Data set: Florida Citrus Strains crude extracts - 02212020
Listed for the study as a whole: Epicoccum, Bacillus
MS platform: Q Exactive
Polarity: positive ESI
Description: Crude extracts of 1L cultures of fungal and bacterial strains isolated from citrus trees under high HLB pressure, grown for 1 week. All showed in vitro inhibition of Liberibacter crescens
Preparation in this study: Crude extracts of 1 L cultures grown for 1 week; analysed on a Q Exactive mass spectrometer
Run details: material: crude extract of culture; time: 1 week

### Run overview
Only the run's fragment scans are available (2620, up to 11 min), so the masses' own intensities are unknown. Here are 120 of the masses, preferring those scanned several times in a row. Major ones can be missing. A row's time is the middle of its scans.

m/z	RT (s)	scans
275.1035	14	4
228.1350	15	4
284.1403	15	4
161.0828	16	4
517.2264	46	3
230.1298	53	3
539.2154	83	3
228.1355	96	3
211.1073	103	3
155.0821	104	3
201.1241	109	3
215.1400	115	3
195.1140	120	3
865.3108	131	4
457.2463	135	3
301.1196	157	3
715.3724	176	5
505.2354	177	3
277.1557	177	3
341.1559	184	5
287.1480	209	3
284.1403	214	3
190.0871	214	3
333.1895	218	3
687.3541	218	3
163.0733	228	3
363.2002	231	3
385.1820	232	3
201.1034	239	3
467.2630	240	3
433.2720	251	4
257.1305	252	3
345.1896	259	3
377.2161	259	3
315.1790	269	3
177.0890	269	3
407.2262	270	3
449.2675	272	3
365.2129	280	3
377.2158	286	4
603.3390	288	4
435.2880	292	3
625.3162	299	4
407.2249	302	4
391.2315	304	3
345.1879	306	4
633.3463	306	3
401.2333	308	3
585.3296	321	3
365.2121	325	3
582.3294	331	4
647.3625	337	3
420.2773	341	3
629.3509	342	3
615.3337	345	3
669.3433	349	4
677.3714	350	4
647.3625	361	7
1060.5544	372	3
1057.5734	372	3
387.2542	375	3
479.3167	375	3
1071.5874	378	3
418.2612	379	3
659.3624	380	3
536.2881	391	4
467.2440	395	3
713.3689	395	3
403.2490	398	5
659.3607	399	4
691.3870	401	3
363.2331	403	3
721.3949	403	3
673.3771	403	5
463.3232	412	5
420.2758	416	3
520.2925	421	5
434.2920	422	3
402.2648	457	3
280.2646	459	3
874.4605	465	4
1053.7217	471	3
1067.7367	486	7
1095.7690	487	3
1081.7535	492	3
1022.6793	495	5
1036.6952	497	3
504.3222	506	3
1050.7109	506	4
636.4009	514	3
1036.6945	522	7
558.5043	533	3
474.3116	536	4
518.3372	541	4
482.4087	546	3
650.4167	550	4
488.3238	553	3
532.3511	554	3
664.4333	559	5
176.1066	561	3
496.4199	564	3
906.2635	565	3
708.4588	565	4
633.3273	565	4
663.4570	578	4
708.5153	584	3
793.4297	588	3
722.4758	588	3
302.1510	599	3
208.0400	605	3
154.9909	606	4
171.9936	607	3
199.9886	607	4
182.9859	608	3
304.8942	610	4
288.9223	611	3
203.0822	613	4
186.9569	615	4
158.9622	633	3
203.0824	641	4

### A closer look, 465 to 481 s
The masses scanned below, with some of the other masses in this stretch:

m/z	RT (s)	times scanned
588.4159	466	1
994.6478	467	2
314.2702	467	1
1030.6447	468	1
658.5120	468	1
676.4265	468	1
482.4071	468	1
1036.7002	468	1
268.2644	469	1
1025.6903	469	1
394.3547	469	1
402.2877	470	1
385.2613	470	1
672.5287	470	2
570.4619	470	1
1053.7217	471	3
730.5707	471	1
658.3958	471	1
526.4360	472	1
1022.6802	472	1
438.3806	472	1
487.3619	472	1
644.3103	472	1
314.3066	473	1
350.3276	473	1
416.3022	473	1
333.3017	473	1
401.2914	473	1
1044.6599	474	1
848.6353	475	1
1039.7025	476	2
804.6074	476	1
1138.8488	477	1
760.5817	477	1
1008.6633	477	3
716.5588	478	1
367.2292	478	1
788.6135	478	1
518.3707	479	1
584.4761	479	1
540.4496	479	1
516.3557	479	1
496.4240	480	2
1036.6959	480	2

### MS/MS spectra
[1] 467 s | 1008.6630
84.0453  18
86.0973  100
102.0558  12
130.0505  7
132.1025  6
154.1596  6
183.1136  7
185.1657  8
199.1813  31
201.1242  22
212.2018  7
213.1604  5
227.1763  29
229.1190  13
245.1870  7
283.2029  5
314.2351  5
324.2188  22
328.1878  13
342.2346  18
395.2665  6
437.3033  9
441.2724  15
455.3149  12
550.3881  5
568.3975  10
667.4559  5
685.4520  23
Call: Ion C51H90N7O13+, likely [M+H]+ of C51H89N7O13; structure open.
Annotated peaks: 84.0453 C4H6NO+ | 86.0973 C5H12N+ | 102.0558 C4H8NO2+ | 130.0505 C5H8NO3+ | 132.1025 C6H14NO2+ | 154.1596 C10H20N+ | 183.1136 C9H15N2O2+ | 185.1657 C10H21N2O+ | 199.1813 C11H23N2O+ | 201.1242 C9H17N2O3+ | 212.2018 C13H26NO+ | 213.1604 C11H21N2O2+ | 227.1763 C12H23N2O2+ | 229.1190 C10H17N2O4+ | 245.1870 C12H25N2O3+ | 283.2029 C15H27N2O3+ | 328.1878 C15H26N3O5+ | 342.2346 C26H30+•

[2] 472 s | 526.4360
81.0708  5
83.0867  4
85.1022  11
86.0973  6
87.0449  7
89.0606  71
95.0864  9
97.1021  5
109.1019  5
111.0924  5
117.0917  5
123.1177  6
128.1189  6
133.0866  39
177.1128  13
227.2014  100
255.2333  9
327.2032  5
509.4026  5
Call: Ion C27H60NO8+, likely [M+NH4]+ of C27H56O8; structure open.
Annotated peaks: 81.0708 C6H9+ | 83.0867 C6H11+ | 85.1022 C6H13+ | 87.0449 C4H7O2+ | 95.0864 C7H11+ | 97.1021 C7H13+ | 109.1019 C8H13+ | 117.0917 C6H13O2+ | 123.1177 C9H15+ | 227.2014 C14H27O2+ | 255.2333 C16H31O2+ | 327.2032 C14H31O8+
Ranked candidates for C27H56O8 [M+NH4]+: CCCCCCCCCCCCCOCCOCCOCCOCCOCCOCCOCCO 0.45 | CC(C)CCCCCCCCCCOCCOCCOCCOCCOCCOCCOCCO 0.06 | other 0.49

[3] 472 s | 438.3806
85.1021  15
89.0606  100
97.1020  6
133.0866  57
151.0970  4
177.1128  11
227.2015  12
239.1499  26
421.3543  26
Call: Ion C23H52NO6+, likely [M+NH4]+ of C23H48O6; structure open. Class: Organooxygen compounds.
Annotated peaks: 85.1021 C6H13+ | 97.1020 C7H13+ | 151.0970 C6H15O4+ | 227.2015 C14H27O2+ | 239.1499 C10H23O6+ | 421.3543 C23H49O6+ (loss of NH3)

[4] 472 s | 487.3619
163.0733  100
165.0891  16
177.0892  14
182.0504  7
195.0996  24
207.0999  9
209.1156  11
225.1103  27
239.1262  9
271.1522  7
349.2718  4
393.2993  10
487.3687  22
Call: Ion C25H52NaO7+, likely [M+Na]+ of C25H52O7; structure open. Another ion of the same compound would help confirm this.
Annotated peaks: 271.1522 C12H24NaO5+

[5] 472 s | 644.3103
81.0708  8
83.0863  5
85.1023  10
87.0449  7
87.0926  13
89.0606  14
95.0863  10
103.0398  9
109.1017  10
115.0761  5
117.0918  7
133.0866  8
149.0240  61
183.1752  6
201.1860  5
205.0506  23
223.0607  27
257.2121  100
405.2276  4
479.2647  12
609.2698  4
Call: Low-mass fragments fit 133.0866 C6H13O3+, 117.0918 C6H13O2+, 109.1017 C8H13+, 103.0398 C4H7O3+, 95.0863 C7H11+, 89.0606 C4H9O2+, 87.0926 C4H11N2+, 87.0449 C4H7O2+, 85.1023 C6H13+, 83.0863 C6H11+, 81.0708 C6H9+. Ranked ion formulas (unconfirmed): C34H46NO11+, score 0.33.

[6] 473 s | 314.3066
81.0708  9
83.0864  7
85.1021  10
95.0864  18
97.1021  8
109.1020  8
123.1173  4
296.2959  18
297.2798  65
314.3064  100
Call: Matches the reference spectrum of Heptadecanoyl Ethanolamide. Formula C19H39NO2, ion [M+H]+, structure CCCCCCCCCCCCCCCCC(=O)NCCO. In shorthand, NAE 17:0. The spectrum does not place double bonds or branches.
Annotated peaks: 81.0708 C6H9+ | 83.0864 C6H11+ | 85.1021 C6H13+ | 95.0864 C7H11+ | 97.1021 C7H13+ | 109.1020 C8H13+ | 123.1173 C9H15+ | 296.2959 C19H38NO+ (loss of H2O) | 297.2798 C19H37O2+ (loss of NH3) | 314.3064 C19H40NO2+ (precursor)

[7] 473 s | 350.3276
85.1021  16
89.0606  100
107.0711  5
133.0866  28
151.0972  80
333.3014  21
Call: Ion C19H44NO4+, likely [M+NH4]+ of C19H40O4; structure open. Class: Organooxygen compounds.
Annotated peaks: 85.1021 C6H13+ | 107.0711 C4H11O3+ | 151.0972 C6H15O4+ | 333.3014 C19H41O4+ (loss of NH3)

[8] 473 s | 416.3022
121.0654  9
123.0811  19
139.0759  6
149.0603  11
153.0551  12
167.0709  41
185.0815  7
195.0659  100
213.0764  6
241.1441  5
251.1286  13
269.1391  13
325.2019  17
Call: Ion C22H42NO6+, likely [M+NH4]+ of C22H38O6; structure open.
Annotated peaks: 121.0654 C8H9O+ | 123.0811 C8H11O+ | 139.0759 C8H11O2+ | 149.0603 C9H9O2+ | 153.0551 C8H9O3+ | 167.0709 C9H11O3+ | 185.0815 C9H13O4+ | 195.0659 C10H11O4+ | 213.0764 C10H13O5+ | 241.1441 C13H21O4+

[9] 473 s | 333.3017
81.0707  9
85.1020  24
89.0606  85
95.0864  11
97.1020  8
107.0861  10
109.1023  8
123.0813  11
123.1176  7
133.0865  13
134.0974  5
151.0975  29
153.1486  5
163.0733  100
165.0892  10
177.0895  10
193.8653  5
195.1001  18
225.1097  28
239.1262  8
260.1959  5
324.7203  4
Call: Appears at about the same time as scan 7, and together they fit one molecule, C19H40O4, as [M+NH4]+ there and [M+H]+ here. So this ion is probably C19H41O4+.
Annotated peaks: 81.0707 C6H9+ | 85.1020 C6H13+ | 95.0864 C7H11+ | 97.1020 C7H13+ | 107.0861 C8H11+ | 109.1023 C8H13+ | 123.0813 C8H11O+ | 123.1176 C9H15+ | 151.0975 C6H15O4+

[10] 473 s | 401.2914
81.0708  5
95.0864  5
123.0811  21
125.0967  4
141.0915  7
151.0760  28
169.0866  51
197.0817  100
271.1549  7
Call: The ion is C22H41O6+.
Annotated peaks: 81.0708 C6H9+ | 95.0864 C7H11+ | 123.0811 C8H11O+ | 125.0967 C8H13O+ | 141.0915 C8H13O2+ | 151.0760 C9H11O2+ | 169.0866 C9H13O3+ | 197.0817 C10H13O4+ | 271.1549 C14H23O5+

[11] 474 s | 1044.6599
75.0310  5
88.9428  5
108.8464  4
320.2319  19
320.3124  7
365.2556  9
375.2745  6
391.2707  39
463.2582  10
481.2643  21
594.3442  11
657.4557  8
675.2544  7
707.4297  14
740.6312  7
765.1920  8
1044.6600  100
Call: Ion C52H91N7NaO13+, likely [M+Na]+ of C52H91N7O13; structure open.
Annotated peaks: 675.2544 C29H40N4NaO13+ | 707.4297 C39H60N2NaO8+ | 1044.6600 C52H91N7NaO13+ (precursor)
Ranked candidates for C52H91N7O13 [M+Na]+: CCC(C)CCCCCCCC1CC(=O)NC(CCC(=O)O)C(=O)NC(CC(C)C)C(=O)NC(CC(C)C)C(=O)NC(C(C)C)C(=O)NC(CC(=O)O)C(=O)NC(CC(C)C)C(=O)NC(CC(C)C)C(=O)O1 0.07 | CCC(C)C1NC(=O)C(CC(C)C)NC(=O)C(CC(=O)O)NC(=O)C(C(C)C)NC(=O)C(CC(C)C)NC(=O)C(CC(C)C)NC(=O)C(CCC(=O)O)NC(=O)CC(CCCCCCCCC(C)C)OC1=O 0.05 | Surfactin B, CC(C)CCCCCCCCC1CC(=O)NC(CCC(=O)O)C(=O)NC(CC(C)C)C(=O)NC(CC(C)C)C(=O)NC(C(C)C)C(=O)NC(CC(=O)O)C(=O)NC(CC(C)C)C(=O)NC(CC(C)C)C(=O)O1 0.04 | CC(C)CCCCCCCCCC1CC(=O)NC(CC(=O)O)C(=O)NC(CC(C)C)C(=O)NC(CC(C)C)C(=O)NC(C(C)C)C(=O)NC(C(C)C)C(=O)NC(CCC(=O)O)C(=O)NC(CC(C)C)C(=O)O1 0.03 | other 0.81

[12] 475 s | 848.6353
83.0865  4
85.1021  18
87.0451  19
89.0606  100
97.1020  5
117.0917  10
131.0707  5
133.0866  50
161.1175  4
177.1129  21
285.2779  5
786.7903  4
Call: Ion C42H90NO15+, likely [M+NH4]+ of C42H86O15; structure open.
Annotated peaks: 83.0865 C6H11+ | 85.1021 C6H13+ | 87.0451 C4H7O2+ | 89.0606 C4H9O2+ | 97.1020 C7H13+ | 117.0917 C6H13O2+ | 131.0707 C6H11O3+ | 133.0866 C6H13O3+ | 161.1175 C8H17O3+ | 177.1129 C8H17O4+
Ranked candidates for C42H86O15 [M+NH4]+: CCCCCCCCCCCCCCOCCOCCOCCOCCOCCOCCOCCOCCOCCOCCOCCOCCOCCOCCO 0.47 | other 0.53

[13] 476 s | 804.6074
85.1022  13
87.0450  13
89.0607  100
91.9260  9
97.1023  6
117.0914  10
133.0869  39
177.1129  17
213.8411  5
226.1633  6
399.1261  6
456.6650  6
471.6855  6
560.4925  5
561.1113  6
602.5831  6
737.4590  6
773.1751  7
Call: Ion C40H86NO14+, likely [M+NH4]+ of C40H82O14; structure open.
Annotated peaks: 85.1022 C6H13+ | 87.0450 C4H7O2+ | 89.0607 C4H9O2+ | 97.1023 C7H13+ | 117.0914 C6H13O2+ | 133.0869 C6H13O3+ | 177.1129 C8H17O4+
Ranked candidates for C40H82O14 [M+NH4]+: CCCCCCCCCCCCCCOCCOCCOCCOCCOCCOCCOCCOCCOCCOCCOCCOCCOCCO 0.49 | other 0.51

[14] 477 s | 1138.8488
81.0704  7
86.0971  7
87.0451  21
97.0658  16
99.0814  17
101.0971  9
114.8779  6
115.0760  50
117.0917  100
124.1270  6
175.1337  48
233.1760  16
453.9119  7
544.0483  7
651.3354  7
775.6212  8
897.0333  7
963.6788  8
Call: Tentatively CC(O)COC(C)COC(C)COC(C)COC(C)COC(C)COC(C)COC(C)COC(C)COC(C)COC(C)COC(C)COC(C)COC(C)COC(C)COC(C)COC(C)COC(C)COC(C)CO (C57H116O20, [M+NH4]+).
Annotated peaks: 81.0704 C6H9+ | 87.0451 C4H7O2+ | 97.0658 C6H9O+ | 99.0814 C6H11O+ | 101.0971 C6H13O+ | 115.0760 C6H11O2+ | 117.0917 C6H13O2+ | 175.1337 C9H19O3+ | 233.1760 C12H25O4+
Ranked candidates for C57H116O20 [M+NH4]+: CC(O)COC(C)COC(C)COC(C)COC(C)COC(C)COC(C)COC(C)COC(C)COC(C)COC(C)COC(C)COC(C)COC(C)COC(C)COC(C)COC(C)COC(C)COC(C)CO 0.59 | other 0.41

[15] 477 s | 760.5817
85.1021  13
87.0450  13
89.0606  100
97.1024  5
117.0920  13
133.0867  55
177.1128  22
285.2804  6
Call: Ion C38H82NO13+, likely [M+NH4]+ of C38H78O13; structure open. Class: Organooxygen compounds.
Annotated peaks: 85.1021 C6H13+ | 87.0450 C4H7O2+ | 89.0606 C4H9O2+ | 97.1024 C7H13+ | 117.0920 C6H13O2+ | 133.0867 C6H13O3+ | 177.1128 C8H17O4+ | 285.2804 C18H37O2+

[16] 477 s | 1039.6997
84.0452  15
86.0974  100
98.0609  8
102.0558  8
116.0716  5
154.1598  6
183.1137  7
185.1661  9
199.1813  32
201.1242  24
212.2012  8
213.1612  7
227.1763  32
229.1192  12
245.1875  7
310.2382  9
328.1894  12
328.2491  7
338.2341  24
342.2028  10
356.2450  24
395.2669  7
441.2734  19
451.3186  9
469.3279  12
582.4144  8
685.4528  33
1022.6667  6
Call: Appears at about the same time as scan 11, and together they fit one molecule, C52H91N7O13, as [M+Na]+ there and [M+NH4]+ here. [M+NH4]+ of C52H91N7O13: Surfactin B, CC(C)CCCCCCCCC1CC(=O)NC(CCC(=O)O)C(=O)NC(CC(C)C)C(=O)NC(CC(C)C)C(=O)NC(C(C)C)C(=O)NC(CC(=O)O)C(=O)NC(CC(C)C)C(=O)NC(CC(C)C)C(=O)O1, or an isomer much like it. Class: Peptidomimetics.
Annotated peaks: 84.0452 C4H6NO+ | 86.0974 C5H12N+ | 98.0609 C5H8NO+ | 102.0558 C4H8NO2+ | 116.0716 C5H10NO2+ | 154.1598 C10H20N+ | 183.1137 C9H15N2O2+ | 185.1661 C10H21N2O+ | 199.1813 C11H23N2O+ | 201.1242 C9H17N2O3+ | 212.2012 C13H26NO+ | 213.1612 C11H21N2O2+ | 227.1763 C12H23N2O2+ | 229.1192 C10H17N2O4+ | 245.1875 C12H25N2O3+ | 310.2382 C18H32NO3+ | 328.2491 C18H34NO4+ | 338.2341 C19H32NO4+
Ranked candidates for C52H91N7O13 [M+NH4]+: Surfactin B, CC(C)CCCCCCCCC1CC(=O)NC(CCC(=O)O)C(=O)NC(CC(C)C)C(=O)NC(CC(C)C)C(=O)NC(C(C)C)C(=O)NC(CC(=O)O)C(=O)NC(CC(C)C)C(=O)NC(CC(C)C)C(=O)O1 0.17 | Surfactin, CCCCCCCCCCCC1CC(=O)NC(CCC(=O)O)C(=O)NC(CC(C)C)C(=O)NC(CC(C)C)C(=O)NC(C(C)C)C(=O)NC(CC(=O)O)C(=O)NC(CC(C)C)C(=O)NC(CC(C)C)C(=O)O1 0.09 | CCC(C)C1NC(=O)C(CC(C)C)NC(=O)C(CC(=O)O)NC(=O)C(C(C)C)NC(=O)C(CC(C)C)NC(=O)C(CC(C)C)NC(=O)C(CCC(=O)O)NC(=O)CC(CCCCCCCCC(C)C)OC1=O 0.06 | CCC(C)CCCCCCCC1CC(=O)NC(CCC(=O)O)C(=O)NC(CC(C)C)C(=O)NC(CC(C)C)C(=O)NC(C(C)C)C(=O)NC(CC(=O)O)C(=O)NC(CC(C)C)C(=O)NC(CC(C)C)C(=O)O1 0.04 | other 0.64

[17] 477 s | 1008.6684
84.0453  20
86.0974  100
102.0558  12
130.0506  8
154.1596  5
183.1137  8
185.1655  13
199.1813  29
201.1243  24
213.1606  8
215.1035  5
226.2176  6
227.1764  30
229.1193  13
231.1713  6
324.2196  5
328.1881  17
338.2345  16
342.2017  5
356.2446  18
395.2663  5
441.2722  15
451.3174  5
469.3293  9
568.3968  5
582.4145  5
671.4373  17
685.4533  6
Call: Ion C51H90N7O13+, likely [M+H]+ of C51H89N7O13; structure open. Class: Peptidomimetics.
Annotated peaks: 84.0453 C4H6NO+ | 86.0974 C5H12N+ | 102.0558 C4H8NO2+ | 130.0506 C5H8NO3+ | 154.1596 C10H20N+ | 183.1137 C9H15N2O2+ | 185.1655 C10H21N2O+ | 199.1813 C11H23N2O+ | 201.1243 C9H17N2O3+ | 213.1606 C11H21N2O2+ | 215.1035 C9H15N2O4+ | 226.2176 C14H28NO+ | 227.1764 C12H23N2O2+ | 229.1193 C10H17N2O4+ | 231.1713 C11H23N2O3+ | 328.1881 C15H26N3O5+ | 356.2446 C19H34NO5+
Ranked candidates for C51H89N7O13 [M+H]+: CC(C)CCCCCCCCC1CC(=O)NC(CCC(=O)O)C(=O)NC(CC(C)C)C(=O)NC(CC(C)C)C(=O)NC(C(C)C)C(=O)NC(CC(=O)O)C(=O)NC(CC(C)C)C(=O)NC(C(C)C)C(=O)O1 0.27 | CCCCCCCCCCCC1CC(=O)NC(CCC(=O)O)C(=O)NC(CC(C)C)C(=O)NC(CC(C)C)C(=O)NC(C(C)C)C(=O)NC(CC(=O)O)C(=O)NC(CC(C)C)C(=O)NC(C(C)C)C(=O)O1 (in silico) 0.05 | CCC(C)CCCCCCCC1CC(=O)NC(CCC(=O)O)C(=O)NC(CC(C)C)C(=O)NC(CC(C)C)C(=O)NC(C(C)C)C(=O)NC(CC(=O)O)C(=O)NC(CC(C)C)C(=O)NC(C(C)C)C(=O)O1 0.04 | other 0.64

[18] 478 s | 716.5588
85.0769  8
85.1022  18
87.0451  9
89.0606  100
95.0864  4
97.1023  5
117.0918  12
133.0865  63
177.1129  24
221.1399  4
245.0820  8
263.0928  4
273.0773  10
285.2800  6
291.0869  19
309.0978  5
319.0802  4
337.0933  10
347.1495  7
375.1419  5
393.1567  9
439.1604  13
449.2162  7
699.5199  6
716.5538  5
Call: Low-mass fragments fit 133.0865 C6H13O3+, 117.0918 C6H13O2+, 89.0606 C4H9O2+, 87.0451 C4H7O2+, 85.1022 C6H13+, 85.0769 C4H9N2+. Commonly read as 133.0865 (polyethylene glycol unit), 89.0606 (polyethylene glycol unit), though other structures fit.

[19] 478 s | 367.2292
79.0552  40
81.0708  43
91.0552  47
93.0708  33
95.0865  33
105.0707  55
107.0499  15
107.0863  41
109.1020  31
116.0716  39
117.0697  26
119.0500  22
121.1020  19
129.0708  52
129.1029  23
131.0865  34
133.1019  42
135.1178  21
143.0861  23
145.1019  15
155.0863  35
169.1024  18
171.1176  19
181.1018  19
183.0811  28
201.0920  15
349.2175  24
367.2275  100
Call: Low-mass fragments fit 171.1176 C13H15+, 169.1024 C13H13+, 155.0863 C12H11+, 145.1019 C11H13+, 143.0861 C11H11+, 135.1178 C10H15+, 133.1019 C10H13+, 131.0865 C10H11+, 129.1029 C6H13N2O+, 129.0708 C10H9+, 121.1020 C9H13+, 116.0716 C5H10NO2+, 109.1020 C8H13+, 107.0863 C8H11+, 107.0499 C7H7O+, 105.0707 C8H9+, 95.0865 C7H11+, 93.0708 C7H9+, 91.0552 C7H7+, 81.0708 C6H9+, 79.0552 C6H7+. Commonly read as 91.0552 (benzyl or tropylium), though other structures fit.

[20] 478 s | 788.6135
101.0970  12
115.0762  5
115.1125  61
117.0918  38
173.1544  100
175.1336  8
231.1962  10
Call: Ion C40H86NO13+, likely [M+NH4]+ of C40H82O13; structure open.
Annotated peaks: 101.0970 C6H13O+ | 115.0762 C6H11O2+ | 115.1125 C7H15O+ | 117.0918 C6H13O2+ | 173.1544 C10H21O2+ | 175.1336 C9H19O3+ | 231.1962 C13H27O3+
Ranked candidates for C40H82O13 [M+NH4]+: CCCCOCC(C)OCC(C)OCC(C)OCC(C)OCC(C)OCC(C)OCC(C)OCC(C)OCC(C)OCC(C)OCC(C)OCC(C)O 0.49 | CCCCOC(C)COC(C)COC(C)COC(C)COC(C)COC(C)COC(C)COC(C)COC(C)COC(C)COC(C)COC(C)CO 0.15 | other 0.36

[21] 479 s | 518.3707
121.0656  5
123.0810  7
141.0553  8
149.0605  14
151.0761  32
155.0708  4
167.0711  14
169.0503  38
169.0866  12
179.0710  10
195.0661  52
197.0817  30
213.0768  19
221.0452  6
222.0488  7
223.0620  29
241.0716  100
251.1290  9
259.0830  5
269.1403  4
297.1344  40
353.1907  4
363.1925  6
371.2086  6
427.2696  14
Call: Ion C27H52NO8+, likely [M+NH4]+ of C27H48O8; structure open.
Annotated peaks: 121.0656 C8H9O+ | 123.0810 C8H11O+ | 141.0553 C7H9O3+ | 149.0605 C9H9O2+ | 151.0761 C9H11O2+ | 155.0708 C8H11O3+ | 167.0711 C9H11O3+ | 169.0503 C8H9O4+ | 169.0866 C9H13O3+ | 179.0710 C10H11O3+ | 195.0661 C10H11O4+ | 197.0817 C10H13O4+ | 213.0768 C10H13O5+ | 221.0452 C11H9O5+ | 223.0620 C11H11O5+ | 241.0716 C11H13O6+ | 251.1290 C14H19O4+ | 259.0830 C11H15O7+ | 269.1403 C14H21O5+

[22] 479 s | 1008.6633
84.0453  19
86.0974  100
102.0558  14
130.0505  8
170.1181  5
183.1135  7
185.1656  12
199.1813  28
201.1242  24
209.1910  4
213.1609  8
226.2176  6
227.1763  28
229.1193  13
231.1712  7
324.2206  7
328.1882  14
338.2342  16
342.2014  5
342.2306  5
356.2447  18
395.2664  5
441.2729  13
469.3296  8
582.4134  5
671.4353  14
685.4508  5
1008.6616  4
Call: Ion C51H90N7O13+, likely [M+H]+ of C51H89N7O13; structure open. Class: Peptidomimetics.
Annotated peaks: 84.0453 C4H6NO+ | 86.0974 C5H12N+ | 102.0558 C4H8NO2+ | 130.0505 C5H8NO3+ | 170.1181 C9H16NO2+ | 183.1135 C9H15N2O2+ | 185.1656 C10H21N2O+ | 199.1813 C11H23N2O+ | 201.1242 C9H17N2O3+ | 209.1910 C14H25O+ | 213.1609 C11H21N2O2+ | 226.2176 C14H28NO+ | 227.1763 C12H23N2O2+ | 229.1193 C10H17N2O4+ | 231.1712 C11H23N2O3+ | 324.2206 C19H26N5+ | 328.1882 C15H26N3O5+ | 342.2306 C19H28N5O+ | 1008.6616 C51H90N7O13+ (precursor)
Ranked candidates for C51H89N7O13 [M+H]+: CC(C)CCCCCCCCC1CC(=O)NC(CCC(=O)O)C(=O)NC(CC(C)C)C(=O)NC(CC(C)C)C(=O)NC(C(C)C)C(=O)NC(CC(=O)O)C(=O)NC(CC(C)C)C(=O)NC(C(C)C)C(=O)O1 0.27 | CCCCCCCCCCCC1CC(=O)NC(CCC(=O)O)C(=O)NC(CC(C)C)C(=O)NC(CC(C)C)C(=O)NC(C(C)C)C(=O)NC(CC(=O)O)C(=O)NC(CC(C)C)C(=O)NC(C(C)C)C(=O)O1 (in silico) 0.05 | CCC(C)CCCCCCCC1CC(=O)NC(CCC(=O)O)C(=O)NC(CC(C)C)C(=O)NC(CC(C)C)C(=O)NC(C(C)C)C(=O)NC(CC(=O)O)C(=O)NC(CC(C)C)C(=O)NC(C(C)C)C(=O)O1 0.04 | other 0.64

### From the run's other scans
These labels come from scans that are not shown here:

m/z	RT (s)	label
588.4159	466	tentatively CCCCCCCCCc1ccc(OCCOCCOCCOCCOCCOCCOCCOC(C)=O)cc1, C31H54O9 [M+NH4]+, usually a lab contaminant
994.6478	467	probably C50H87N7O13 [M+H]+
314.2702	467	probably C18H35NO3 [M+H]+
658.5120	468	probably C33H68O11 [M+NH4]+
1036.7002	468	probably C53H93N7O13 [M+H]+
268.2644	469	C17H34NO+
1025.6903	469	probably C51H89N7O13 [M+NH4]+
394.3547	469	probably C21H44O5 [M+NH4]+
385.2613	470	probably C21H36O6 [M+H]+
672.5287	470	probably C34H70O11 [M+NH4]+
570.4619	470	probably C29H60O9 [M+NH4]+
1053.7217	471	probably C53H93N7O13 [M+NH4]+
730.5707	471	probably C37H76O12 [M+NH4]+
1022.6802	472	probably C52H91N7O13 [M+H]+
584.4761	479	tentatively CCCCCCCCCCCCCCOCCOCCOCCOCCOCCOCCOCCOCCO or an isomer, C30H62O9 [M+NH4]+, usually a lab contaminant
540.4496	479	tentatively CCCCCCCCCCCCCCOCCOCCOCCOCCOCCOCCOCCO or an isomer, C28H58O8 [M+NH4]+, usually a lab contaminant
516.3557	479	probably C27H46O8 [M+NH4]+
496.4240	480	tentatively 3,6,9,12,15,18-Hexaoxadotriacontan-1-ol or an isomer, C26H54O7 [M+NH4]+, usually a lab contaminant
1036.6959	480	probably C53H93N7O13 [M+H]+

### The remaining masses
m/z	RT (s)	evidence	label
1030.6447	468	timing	probably [M+Na]+ of the molecule that gives 1025.6903 (C51H89N7O13)
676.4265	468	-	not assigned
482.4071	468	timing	probably [M+NH4]+ of the molecule that gives 487.3619 (C25H52O7)
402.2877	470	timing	probably [M+NH4]+ of the molecule that gives 385.2613 (C21H36O6)
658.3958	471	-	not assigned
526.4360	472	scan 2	probably C27H56O8 [M+NH4]+
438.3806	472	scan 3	probably C23H48O6 [M+NH4]+
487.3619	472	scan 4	probably C25H52O7 [M+Na]+
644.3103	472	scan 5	not assigned
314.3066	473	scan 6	putatively Heptadecanoyl Ethanolamide or an isomer, C19H39NO2 [M+H]+
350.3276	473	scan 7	probably C19H40O4 [M+NH4]+
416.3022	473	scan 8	probably C22H38O6 [M+NH4]+
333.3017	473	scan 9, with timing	probably [M+H]+ of the molecule that gives 350.3276 (C19H40O4)
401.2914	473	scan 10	C22H41O6+
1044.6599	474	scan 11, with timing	probably [M+Na]+ of the molecule that gives 1039.7025 (Surfactin B or an isomer)
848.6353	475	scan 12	probably C42H86O15 [M+NH4]+
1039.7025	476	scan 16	Surfactin B or an isomer, C52H91N7O13 [M+NH4]+
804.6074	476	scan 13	probably C40H82O14 [M+NH4]+
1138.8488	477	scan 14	tentatively CC(O)COC(C)COC(C)COC(C)COC(C)COC(C)COC(C)COC(C)COC(C)COC(C)COC(C)COC(C)COC(C)COC(C)COC(C)COC(C)COC(C)COC(C)COC(C)CO, C57H116O20 [M+NH4]+, usually a lab contaminant
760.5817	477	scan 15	probably C38H78O13 [M+NH4]+
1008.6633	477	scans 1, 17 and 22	probably C51H89N7O13 [M+H]+
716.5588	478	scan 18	not assigned
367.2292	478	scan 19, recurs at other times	not assigned (perhaps background, or a peak's tail)
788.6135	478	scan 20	probably C40H82O13 [M+NH4]+
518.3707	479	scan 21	probably C27H48O8 [M+NH4]+

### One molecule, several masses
- At 469 s, 2 masses probably come from one molecule, C51H89N7O13: 1025.6903 [M+NH4]+ and 1030.6447 [M+Na]+.
- At 470 s, 2 masses probably come from one molecule, C21H36O6: 385.2613 [M+H]+ and 402.2877 [M+NH4]+.
- At 472 s, 2 masses probably come from one molecule, C25H52O7: 487.3619 [M+Na]+ and 482.4071 [M+NH4]+.
- At 473 s, 2 masses probably come from one molecule, C19H40O4: 350.3276 [M+NH4]+ and 333.3017 [M+H]+.
- At 476 s, 2 masses probably come from one molecule, Surfactin B or an isomer (C52H91N7O13): 1039.7025 [M+NH4]+ and 1044.6599 [M+Na]+.